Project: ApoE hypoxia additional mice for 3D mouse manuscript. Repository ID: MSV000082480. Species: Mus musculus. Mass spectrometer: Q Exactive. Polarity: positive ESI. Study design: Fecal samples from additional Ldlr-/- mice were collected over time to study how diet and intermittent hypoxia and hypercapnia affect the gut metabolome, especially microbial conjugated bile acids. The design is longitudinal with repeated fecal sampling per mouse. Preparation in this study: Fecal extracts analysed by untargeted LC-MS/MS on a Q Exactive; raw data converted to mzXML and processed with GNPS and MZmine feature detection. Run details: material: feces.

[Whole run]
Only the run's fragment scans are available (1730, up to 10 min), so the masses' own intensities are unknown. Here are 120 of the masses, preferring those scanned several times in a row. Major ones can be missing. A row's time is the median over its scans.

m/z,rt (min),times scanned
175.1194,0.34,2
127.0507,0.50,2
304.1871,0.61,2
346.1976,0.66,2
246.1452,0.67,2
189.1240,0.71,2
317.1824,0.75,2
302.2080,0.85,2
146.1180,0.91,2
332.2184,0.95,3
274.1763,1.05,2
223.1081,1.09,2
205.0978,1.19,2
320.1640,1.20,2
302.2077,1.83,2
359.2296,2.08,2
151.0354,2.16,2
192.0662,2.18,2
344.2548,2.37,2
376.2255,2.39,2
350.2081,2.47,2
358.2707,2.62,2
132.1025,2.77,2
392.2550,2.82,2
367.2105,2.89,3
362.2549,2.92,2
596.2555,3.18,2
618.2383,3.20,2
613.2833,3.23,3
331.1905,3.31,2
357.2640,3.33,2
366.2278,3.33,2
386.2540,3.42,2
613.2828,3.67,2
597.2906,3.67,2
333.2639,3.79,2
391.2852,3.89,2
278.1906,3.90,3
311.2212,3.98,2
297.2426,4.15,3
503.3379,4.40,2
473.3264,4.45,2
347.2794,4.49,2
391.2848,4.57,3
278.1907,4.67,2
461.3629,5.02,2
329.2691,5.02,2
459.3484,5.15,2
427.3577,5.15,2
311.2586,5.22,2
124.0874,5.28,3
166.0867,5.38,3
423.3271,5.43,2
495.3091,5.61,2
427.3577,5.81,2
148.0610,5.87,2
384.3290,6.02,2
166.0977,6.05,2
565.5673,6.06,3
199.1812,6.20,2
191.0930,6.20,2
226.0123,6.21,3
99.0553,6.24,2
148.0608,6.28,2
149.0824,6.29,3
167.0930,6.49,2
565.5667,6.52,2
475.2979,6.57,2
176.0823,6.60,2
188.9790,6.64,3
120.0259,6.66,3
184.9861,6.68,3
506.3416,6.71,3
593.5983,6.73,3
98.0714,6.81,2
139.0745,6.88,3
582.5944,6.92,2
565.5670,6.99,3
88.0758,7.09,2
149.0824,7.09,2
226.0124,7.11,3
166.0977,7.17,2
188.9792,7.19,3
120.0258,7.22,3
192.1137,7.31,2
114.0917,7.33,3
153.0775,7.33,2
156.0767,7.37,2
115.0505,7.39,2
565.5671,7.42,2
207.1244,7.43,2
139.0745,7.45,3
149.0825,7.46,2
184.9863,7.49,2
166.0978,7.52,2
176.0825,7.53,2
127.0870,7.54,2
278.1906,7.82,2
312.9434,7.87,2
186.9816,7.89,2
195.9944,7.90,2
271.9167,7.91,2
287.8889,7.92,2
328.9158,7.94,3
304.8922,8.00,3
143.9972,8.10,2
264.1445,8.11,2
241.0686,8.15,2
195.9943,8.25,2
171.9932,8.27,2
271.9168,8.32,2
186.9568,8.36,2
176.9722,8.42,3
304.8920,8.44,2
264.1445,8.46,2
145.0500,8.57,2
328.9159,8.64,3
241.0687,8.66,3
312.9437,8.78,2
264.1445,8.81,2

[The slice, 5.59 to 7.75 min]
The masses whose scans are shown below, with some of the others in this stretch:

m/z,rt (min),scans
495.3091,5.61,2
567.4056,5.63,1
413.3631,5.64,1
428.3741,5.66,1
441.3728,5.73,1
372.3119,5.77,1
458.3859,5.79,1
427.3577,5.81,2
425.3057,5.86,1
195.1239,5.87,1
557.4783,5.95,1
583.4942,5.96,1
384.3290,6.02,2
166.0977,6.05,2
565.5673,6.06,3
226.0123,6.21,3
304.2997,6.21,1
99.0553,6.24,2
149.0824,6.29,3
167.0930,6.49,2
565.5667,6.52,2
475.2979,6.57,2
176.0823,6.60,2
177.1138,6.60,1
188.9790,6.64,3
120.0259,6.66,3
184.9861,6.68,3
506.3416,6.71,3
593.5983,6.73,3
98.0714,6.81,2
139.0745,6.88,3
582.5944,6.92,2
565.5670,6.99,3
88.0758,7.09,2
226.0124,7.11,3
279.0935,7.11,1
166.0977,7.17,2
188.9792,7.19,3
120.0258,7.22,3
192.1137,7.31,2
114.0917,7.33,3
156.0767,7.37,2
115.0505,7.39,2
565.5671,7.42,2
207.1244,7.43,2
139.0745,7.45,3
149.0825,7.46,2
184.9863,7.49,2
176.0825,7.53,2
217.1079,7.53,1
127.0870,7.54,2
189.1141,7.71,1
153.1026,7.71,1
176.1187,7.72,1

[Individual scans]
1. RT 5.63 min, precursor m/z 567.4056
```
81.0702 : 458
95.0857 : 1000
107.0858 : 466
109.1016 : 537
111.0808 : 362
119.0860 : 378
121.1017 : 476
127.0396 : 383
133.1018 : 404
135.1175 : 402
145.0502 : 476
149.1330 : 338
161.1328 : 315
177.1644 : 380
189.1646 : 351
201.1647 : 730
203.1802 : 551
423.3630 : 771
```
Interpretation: Composition C36H55O5+; not identified further. Likely class: Prenol lipids.
Peak assignments: 423.3630 = C30H47O+; 203.1802 = C15H23+; 201.1647 = C15H21+; 189.1646 = C14H21+; 177.1644 = C13H21+; 161.1328 = C12H17+; 149.1330 = C11H17+; 145.0502 = C6H9O4+; 135.1175 = C10H15+; 133.1018 = C10H13+; 127.0396 = C6H7O3+; 121.1017 = C9H13+; 119.0860 = C9H11+; 111.0808 = C7H11O+; 109.1016 = C8H13+; 107.0858 = C8H11+; 95.0857 = C7H11+; 81.0702 = C6H9+

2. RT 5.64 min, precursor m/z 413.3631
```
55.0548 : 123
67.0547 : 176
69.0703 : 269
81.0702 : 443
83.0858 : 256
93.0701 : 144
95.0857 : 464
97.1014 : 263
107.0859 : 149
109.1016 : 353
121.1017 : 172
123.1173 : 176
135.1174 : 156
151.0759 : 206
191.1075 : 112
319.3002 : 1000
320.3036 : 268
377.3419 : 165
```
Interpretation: Likely formula C25H48O4 ([M+H]+, ion C25H49O4+).
Peak assignments: 377.3419 = C25H45O2+; 319.3002 = C22H39O+; 151.0759 = C9H11O2+; 135.1174 = C10H15+; 123.1173 = C9H15+; 121.1017 = C9H13+; 109.1016 = C8H13+; 107.0859 = C8H11+; 97.1014 = C7H13+; 95.0857 = C7H11+; 93.0701 = C7H9+; 83.0858 = C6H11+; 81.0702 = C6H9+; 69.0703 = C5H9+; 67.0547 = C5H7+; 55.0548 = C4H7+

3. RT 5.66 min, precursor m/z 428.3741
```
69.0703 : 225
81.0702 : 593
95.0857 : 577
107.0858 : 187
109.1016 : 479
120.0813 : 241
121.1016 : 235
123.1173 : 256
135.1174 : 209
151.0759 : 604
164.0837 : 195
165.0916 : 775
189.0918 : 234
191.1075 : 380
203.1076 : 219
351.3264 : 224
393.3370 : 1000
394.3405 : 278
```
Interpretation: Composition C25H50NO4+; not identified further.
Peak assignments: 393.3370 = C25H45O3+; 351.3264 = C23H43O2+; 191.1075 = C12H15O2+; 165.0916 = C10H13O2+; 164.0837 = C10H12O2+•; 151.0759 = C9H11O2+; 135.1174 = C10H15+; 123.1173 = C9H15+; 121.1016 = C9H13+; 109.1016 = C8H13+; 107.0858 = C8H11+; 95.0857 = C7H11+; 81.0702 = C6H9+; 69.0703 = C5H9+

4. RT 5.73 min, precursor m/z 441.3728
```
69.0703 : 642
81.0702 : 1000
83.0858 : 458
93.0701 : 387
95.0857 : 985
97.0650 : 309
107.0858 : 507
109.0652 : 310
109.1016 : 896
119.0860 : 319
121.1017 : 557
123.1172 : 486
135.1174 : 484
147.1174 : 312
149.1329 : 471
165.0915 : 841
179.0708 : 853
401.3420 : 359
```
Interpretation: The ion is best explained as C30H49O2+.
Peak assignments: 401.3420 = C27H45O2+; 165.0915 = C10H13O2+; 149.1329 = C11H17+; 147.1174 = C11H15+; 135.1174 = C10H15+; 123.1172 = C9H15+; 121.1017 = C9H13+; 119.0860 = C9H11+; 109.1016 = C8H13+; 109.0652 = C7H9O+; 107.0858 = C8H11+; 97.0650 = C6H9O+; 95.0857 = C7H11+; 93.0701 = C7H9+; 83.0858 = C6H11+; 81.0702 = C6H9+; 69.0703 = C5H9+

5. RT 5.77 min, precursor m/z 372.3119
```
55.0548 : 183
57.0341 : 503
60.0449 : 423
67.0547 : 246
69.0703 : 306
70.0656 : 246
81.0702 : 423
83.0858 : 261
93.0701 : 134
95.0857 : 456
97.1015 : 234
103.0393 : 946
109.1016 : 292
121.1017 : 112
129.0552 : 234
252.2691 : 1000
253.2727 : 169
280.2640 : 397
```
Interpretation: Ion formula probably C21H42NO4+.
Peak assignments: 280.2640 = C18H34NO+; 252.2691 = C17H34N+; 129.0552 = C6H9O3+; 121.1017 = C9H13+; 109.1016 = C8H13+; 103.0393 = C4H7O3+; 97.1015 = C7H13+; 95.0857 = C7H11+; 93.0701 = C7H9+; 83.0858 = C6H11+; 81.0702 = C6H9+; 70.0656 = C4H8N+; 69.0703 = C5H9+; 67.0547 = C5H7+; 60.0449 = C2H6NO+; 57.0341 = C3H5O+; 55.0548 = C4H7+

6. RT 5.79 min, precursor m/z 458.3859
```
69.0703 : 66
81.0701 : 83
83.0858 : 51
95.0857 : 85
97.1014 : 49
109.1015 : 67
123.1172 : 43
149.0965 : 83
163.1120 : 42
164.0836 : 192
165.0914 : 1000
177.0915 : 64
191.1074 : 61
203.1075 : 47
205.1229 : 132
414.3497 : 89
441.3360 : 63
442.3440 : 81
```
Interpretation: Fragments with one fitting formula: 149.0965 C10H13O+, 109.1015 C8H13+, 95.0857 C7H11+, 83.0858 C6H11+, 81.0701 C6H9+, 69.0703 C5H9+. Ranked ion formulas (unconfirmed): C26H52NO5+, score 0.28. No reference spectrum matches.

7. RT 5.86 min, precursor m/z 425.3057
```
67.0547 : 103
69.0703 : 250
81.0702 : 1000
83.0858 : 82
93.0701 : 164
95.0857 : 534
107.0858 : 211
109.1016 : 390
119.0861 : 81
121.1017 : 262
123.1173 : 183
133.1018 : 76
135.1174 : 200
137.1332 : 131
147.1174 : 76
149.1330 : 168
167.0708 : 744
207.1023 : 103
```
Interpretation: Composition C28H41O3+; not identified further. Likely class: Prenol lipids.
Peak assignments: 207.1023 = C12H15O3+; 167.0708 = C9H11O3+; 149.1330 = C11H17+; 147.1174 = C11H15+; 137.1332 = C10H17+; 135.1174 = C10H15+; 133.1018 = C10H13+; 123.1173 = C9H15+; 121.1017 = C9H13+; 119.0861 = C9H11+; 109.1016 = C8H13+; 107.0858 = C8H11+; 95.0857 = C7H11+; 93.0701 = C7H9+; 83.0858 = C6H11+; 81.0702 = C6H9+; 69.0703 = C5H9+; 67.0547 = C5H7+

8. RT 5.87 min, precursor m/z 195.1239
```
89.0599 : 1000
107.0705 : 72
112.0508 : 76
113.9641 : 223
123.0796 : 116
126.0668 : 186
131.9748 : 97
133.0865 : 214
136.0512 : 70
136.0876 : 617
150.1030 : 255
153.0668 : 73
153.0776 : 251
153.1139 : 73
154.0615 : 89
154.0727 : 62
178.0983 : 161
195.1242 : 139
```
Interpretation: Composition C9H15N4O+; not identified further. Another ion of the same compound would help confirm this.
Peak assignments: 195.1242 = C9H15N4O+ (precursor); 178.0983 = C9H12N3O+; 153.1139 = C7H13N4+; 153.0776 = C6H9N4O+; 150.1030 = C8H12N3+; 136.0876 = C7H10N3+; 136.0512 = C6H6N3O+; 126.0668 = C5H8N3O+; 123.0796 = C6H9N3+•; 112.0508 = C4H6N3O+

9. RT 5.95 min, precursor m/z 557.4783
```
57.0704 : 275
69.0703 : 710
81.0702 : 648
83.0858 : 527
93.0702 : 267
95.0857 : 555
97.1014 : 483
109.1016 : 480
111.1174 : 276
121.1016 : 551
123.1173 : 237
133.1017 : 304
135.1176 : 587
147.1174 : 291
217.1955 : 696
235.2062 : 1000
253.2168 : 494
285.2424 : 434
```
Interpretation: C33H65O6+ fits the precursor's mass; [M+H]+ of C33H64O6. Structure not assigned.
Peak assignments: 285.2424 = C17H33O3+; 253.2168 = C16H29O2+; 235.2062 = C16H27O+; 217.1955 = C16H25+; 147.1174 = C11H15+; 135.1176 = C10H15+; 133.1017 = C10H13+; 123.1173 = C9H15+; 121.1016 = C9H13+; 111.1174 = C8H15+; 109.1016 = C8H13+; 97.1014 = C7H13+; 95.0857 = C7H11+; 93.0702 = C7H9+; 83.0858 = C6H11+; 81.0702 = C6H9+; 69.0703 = C5H9+; 57.0704 = C4H9+

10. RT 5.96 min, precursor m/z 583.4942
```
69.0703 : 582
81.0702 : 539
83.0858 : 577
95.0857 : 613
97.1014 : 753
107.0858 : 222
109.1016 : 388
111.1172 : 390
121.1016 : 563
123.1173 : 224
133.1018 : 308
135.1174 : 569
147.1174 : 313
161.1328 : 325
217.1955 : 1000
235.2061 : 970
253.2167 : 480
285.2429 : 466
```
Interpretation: Composition C35H67O6+; not identified further. Another ion of the same compound would help confirm this.
Peak assignments: 285.2429 = C17H33O3+; 253.2167 = C16H29O2+; 235.2061 = C16H27O+; 217.1955 = C16H25+; 161.1328 = C12H17+; 147.1174 = C11H15+; 135.1174 = C10H15+; 133.1018 = C10H13+; 123.1173 = C9H15+; 121.1016 = C9H13+; 111.1172 = C8H15+; 109.1016 = C8H13+; 107.0858 = C8H11+; 97.1014 = C7H13+; 95.0857 = C7H11+; 83.0858 = C6H11+; 81.0702 = C6H9+; 69.0703 = C5H9+

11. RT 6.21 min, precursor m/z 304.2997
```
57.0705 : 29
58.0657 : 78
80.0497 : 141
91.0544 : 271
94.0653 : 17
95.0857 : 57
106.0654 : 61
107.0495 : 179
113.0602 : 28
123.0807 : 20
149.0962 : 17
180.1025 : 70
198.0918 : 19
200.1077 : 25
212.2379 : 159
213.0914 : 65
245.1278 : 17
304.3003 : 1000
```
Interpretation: [M]+ of C21H38N; a weak lead is Benzododecinium, CCCCCCCCCCCC[N+](C)(C)Cc1ccccc1 or something close to it.
Peak assignments: 304.3003 = C21H38N+ (precursor); 212.2379 = C14H30N+; 106.0654 = C7H8N+; 95.0857 = C7H11+; 94.0653 = C6H8N+; 91.0544 = C7H7+; 80.0497 = C5H6N+; 58.0657 = C3H8N+; 57.0705 = C4H9+

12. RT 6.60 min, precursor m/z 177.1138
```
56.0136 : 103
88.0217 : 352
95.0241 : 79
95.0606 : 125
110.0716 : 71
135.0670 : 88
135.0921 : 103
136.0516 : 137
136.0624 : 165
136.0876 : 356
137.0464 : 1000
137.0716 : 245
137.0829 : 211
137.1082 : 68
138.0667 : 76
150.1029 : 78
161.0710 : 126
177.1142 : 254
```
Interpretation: Ion formula probably C9H13N4+. Another ion of the same compound would help confirm this. Much of the strong signal is not assigned to this ion.

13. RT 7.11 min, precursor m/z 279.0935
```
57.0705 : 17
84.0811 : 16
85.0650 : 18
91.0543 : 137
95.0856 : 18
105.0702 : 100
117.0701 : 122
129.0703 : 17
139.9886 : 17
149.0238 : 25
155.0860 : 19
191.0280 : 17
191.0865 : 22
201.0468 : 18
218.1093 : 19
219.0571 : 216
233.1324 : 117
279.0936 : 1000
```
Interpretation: Ion formula probably C18H16OP+.

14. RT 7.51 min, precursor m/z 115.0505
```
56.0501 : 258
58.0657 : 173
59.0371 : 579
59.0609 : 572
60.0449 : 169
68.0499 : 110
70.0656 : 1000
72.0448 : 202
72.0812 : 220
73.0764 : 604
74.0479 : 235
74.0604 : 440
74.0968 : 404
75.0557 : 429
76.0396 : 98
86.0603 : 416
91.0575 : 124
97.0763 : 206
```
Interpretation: Ion formula probably C4H7N2O2+. This spectrum alone may not be enough to confirm it.

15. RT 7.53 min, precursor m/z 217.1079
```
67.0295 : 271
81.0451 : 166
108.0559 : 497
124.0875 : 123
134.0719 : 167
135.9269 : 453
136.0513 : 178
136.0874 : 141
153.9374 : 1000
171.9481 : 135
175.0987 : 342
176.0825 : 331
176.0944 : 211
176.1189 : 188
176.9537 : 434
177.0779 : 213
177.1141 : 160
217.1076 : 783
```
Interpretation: Precursor loses C2H2O to 175.0987. Fragments with one fitting formula: 136.0874 C7H10N3+, 134.0719 C7H8N3+, 124.0875 C6H10N3+, 108.0559 C5H6N3+, 81.0451 C4H5N2+, 67.0295 C3H3N2+. Formula: undetermined. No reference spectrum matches.

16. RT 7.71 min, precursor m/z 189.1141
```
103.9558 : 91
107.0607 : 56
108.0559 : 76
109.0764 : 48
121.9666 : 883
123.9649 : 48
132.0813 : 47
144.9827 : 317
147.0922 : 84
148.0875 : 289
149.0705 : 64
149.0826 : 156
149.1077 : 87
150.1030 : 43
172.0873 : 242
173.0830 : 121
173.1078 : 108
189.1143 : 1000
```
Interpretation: Ion formula probably C10H13N4+. A better scan would help confirm this.

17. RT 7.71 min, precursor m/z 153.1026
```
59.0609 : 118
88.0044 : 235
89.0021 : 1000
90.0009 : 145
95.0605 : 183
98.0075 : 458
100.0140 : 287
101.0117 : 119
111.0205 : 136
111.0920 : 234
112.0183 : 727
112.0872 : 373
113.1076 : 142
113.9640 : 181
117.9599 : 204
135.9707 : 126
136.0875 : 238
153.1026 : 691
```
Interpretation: Ion formula probably C8H13N2O+. A better scan would help confirm this. Much of the strong signal is not assigned to this ion.

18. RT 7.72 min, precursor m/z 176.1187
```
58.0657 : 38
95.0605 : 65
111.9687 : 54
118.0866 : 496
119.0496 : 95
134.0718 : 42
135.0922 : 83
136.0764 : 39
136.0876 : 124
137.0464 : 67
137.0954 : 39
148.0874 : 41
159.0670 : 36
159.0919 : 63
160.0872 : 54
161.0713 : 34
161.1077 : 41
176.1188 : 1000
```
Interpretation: Composition C10H14N3+; not identified further. A better scan would help confirm this.

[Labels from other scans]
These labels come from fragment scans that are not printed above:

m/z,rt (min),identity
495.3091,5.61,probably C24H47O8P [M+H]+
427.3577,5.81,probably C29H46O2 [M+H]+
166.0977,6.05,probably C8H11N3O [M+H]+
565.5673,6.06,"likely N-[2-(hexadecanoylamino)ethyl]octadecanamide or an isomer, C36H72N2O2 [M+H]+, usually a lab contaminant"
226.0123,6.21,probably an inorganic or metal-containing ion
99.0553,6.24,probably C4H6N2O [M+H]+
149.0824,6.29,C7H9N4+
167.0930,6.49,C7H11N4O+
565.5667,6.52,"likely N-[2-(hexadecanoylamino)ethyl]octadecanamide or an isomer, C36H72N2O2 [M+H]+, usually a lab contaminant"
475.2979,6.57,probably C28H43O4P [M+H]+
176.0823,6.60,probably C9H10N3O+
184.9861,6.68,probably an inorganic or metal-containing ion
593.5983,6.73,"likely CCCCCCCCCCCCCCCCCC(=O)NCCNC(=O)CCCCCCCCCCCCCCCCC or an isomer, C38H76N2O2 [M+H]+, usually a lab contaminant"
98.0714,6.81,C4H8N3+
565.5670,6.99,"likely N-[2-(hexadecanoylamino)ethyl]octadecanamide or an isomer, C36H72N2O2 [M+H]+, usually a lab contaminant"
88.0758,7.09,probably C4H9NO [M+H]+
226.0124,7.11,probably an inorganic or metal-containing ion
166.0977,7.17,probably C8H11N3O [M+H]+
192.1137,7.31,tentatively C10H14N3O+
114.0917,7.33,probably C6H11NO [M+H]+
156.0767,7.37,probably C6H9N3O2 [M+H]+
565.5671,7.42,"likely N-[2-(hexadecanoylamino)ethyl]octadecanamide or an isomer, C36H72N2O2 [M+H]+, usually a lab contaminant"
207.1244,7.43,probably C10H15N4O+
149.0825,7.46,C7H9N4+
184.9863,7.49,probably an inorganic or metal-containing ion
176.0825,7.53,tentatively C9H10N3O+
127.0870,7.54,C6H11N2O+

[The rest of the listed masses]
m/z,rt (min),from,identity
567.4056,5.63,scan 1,C36H55O5+
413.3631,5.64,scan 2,probably C25H48O4 [M+H]+
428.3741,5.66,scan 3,C25H50NO4+
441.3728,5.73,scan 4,C30H49O2+
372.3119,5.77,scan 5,tentatively C21H42NO4+
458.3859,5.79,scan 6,unassigned
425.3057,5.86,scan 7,C28H41O3+
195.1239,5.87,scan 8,probably C9H15N4O+
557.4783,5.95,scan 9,probably C33H64O6 [M+H]+
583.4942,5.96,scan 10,probably C35H67O6+
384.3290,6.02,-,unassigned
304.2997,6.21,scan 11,"tentatively Benzododecinium or an isomer, C21H38N [M]+, usually a lab contaminant"
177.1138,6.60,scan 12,tentatively C9H13N4+ (the spectrum may be mixed)
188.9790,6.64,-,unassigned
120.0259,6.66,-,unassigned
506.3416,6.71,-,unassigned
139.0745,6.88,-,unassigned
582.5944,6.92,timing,"probably [M+NH4]+ of the molecule that gives 565.5670 (likely N-[2-(hexadecanoylamino)ethyl]octadecanamide or an isomer), usually a lab contaminant"
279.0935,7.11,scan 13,tentatively C18H16OP+
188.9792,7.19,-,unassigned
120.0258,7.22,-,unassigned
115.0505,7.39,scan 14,tentatively C4H7N2O2+
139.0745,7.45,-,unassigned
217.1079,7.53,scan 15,unassigned
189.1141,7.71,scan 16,tentatively C10H13N4+
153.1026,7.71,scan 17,tentatively C8H13N2O+ (the spectrum may be mixed)
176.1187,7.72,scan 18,probably C10H14N3+

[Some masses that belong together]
- At 6.99 min, 2 masses probably come from one molecule, likely N-[2-(hexadecanoylamino)ethyl]octadecanamide or an isomer (C36H72N2O2), usually a lab contaminant: 565.5670 [M+H]+ and 582.5944 [M+NH4]+.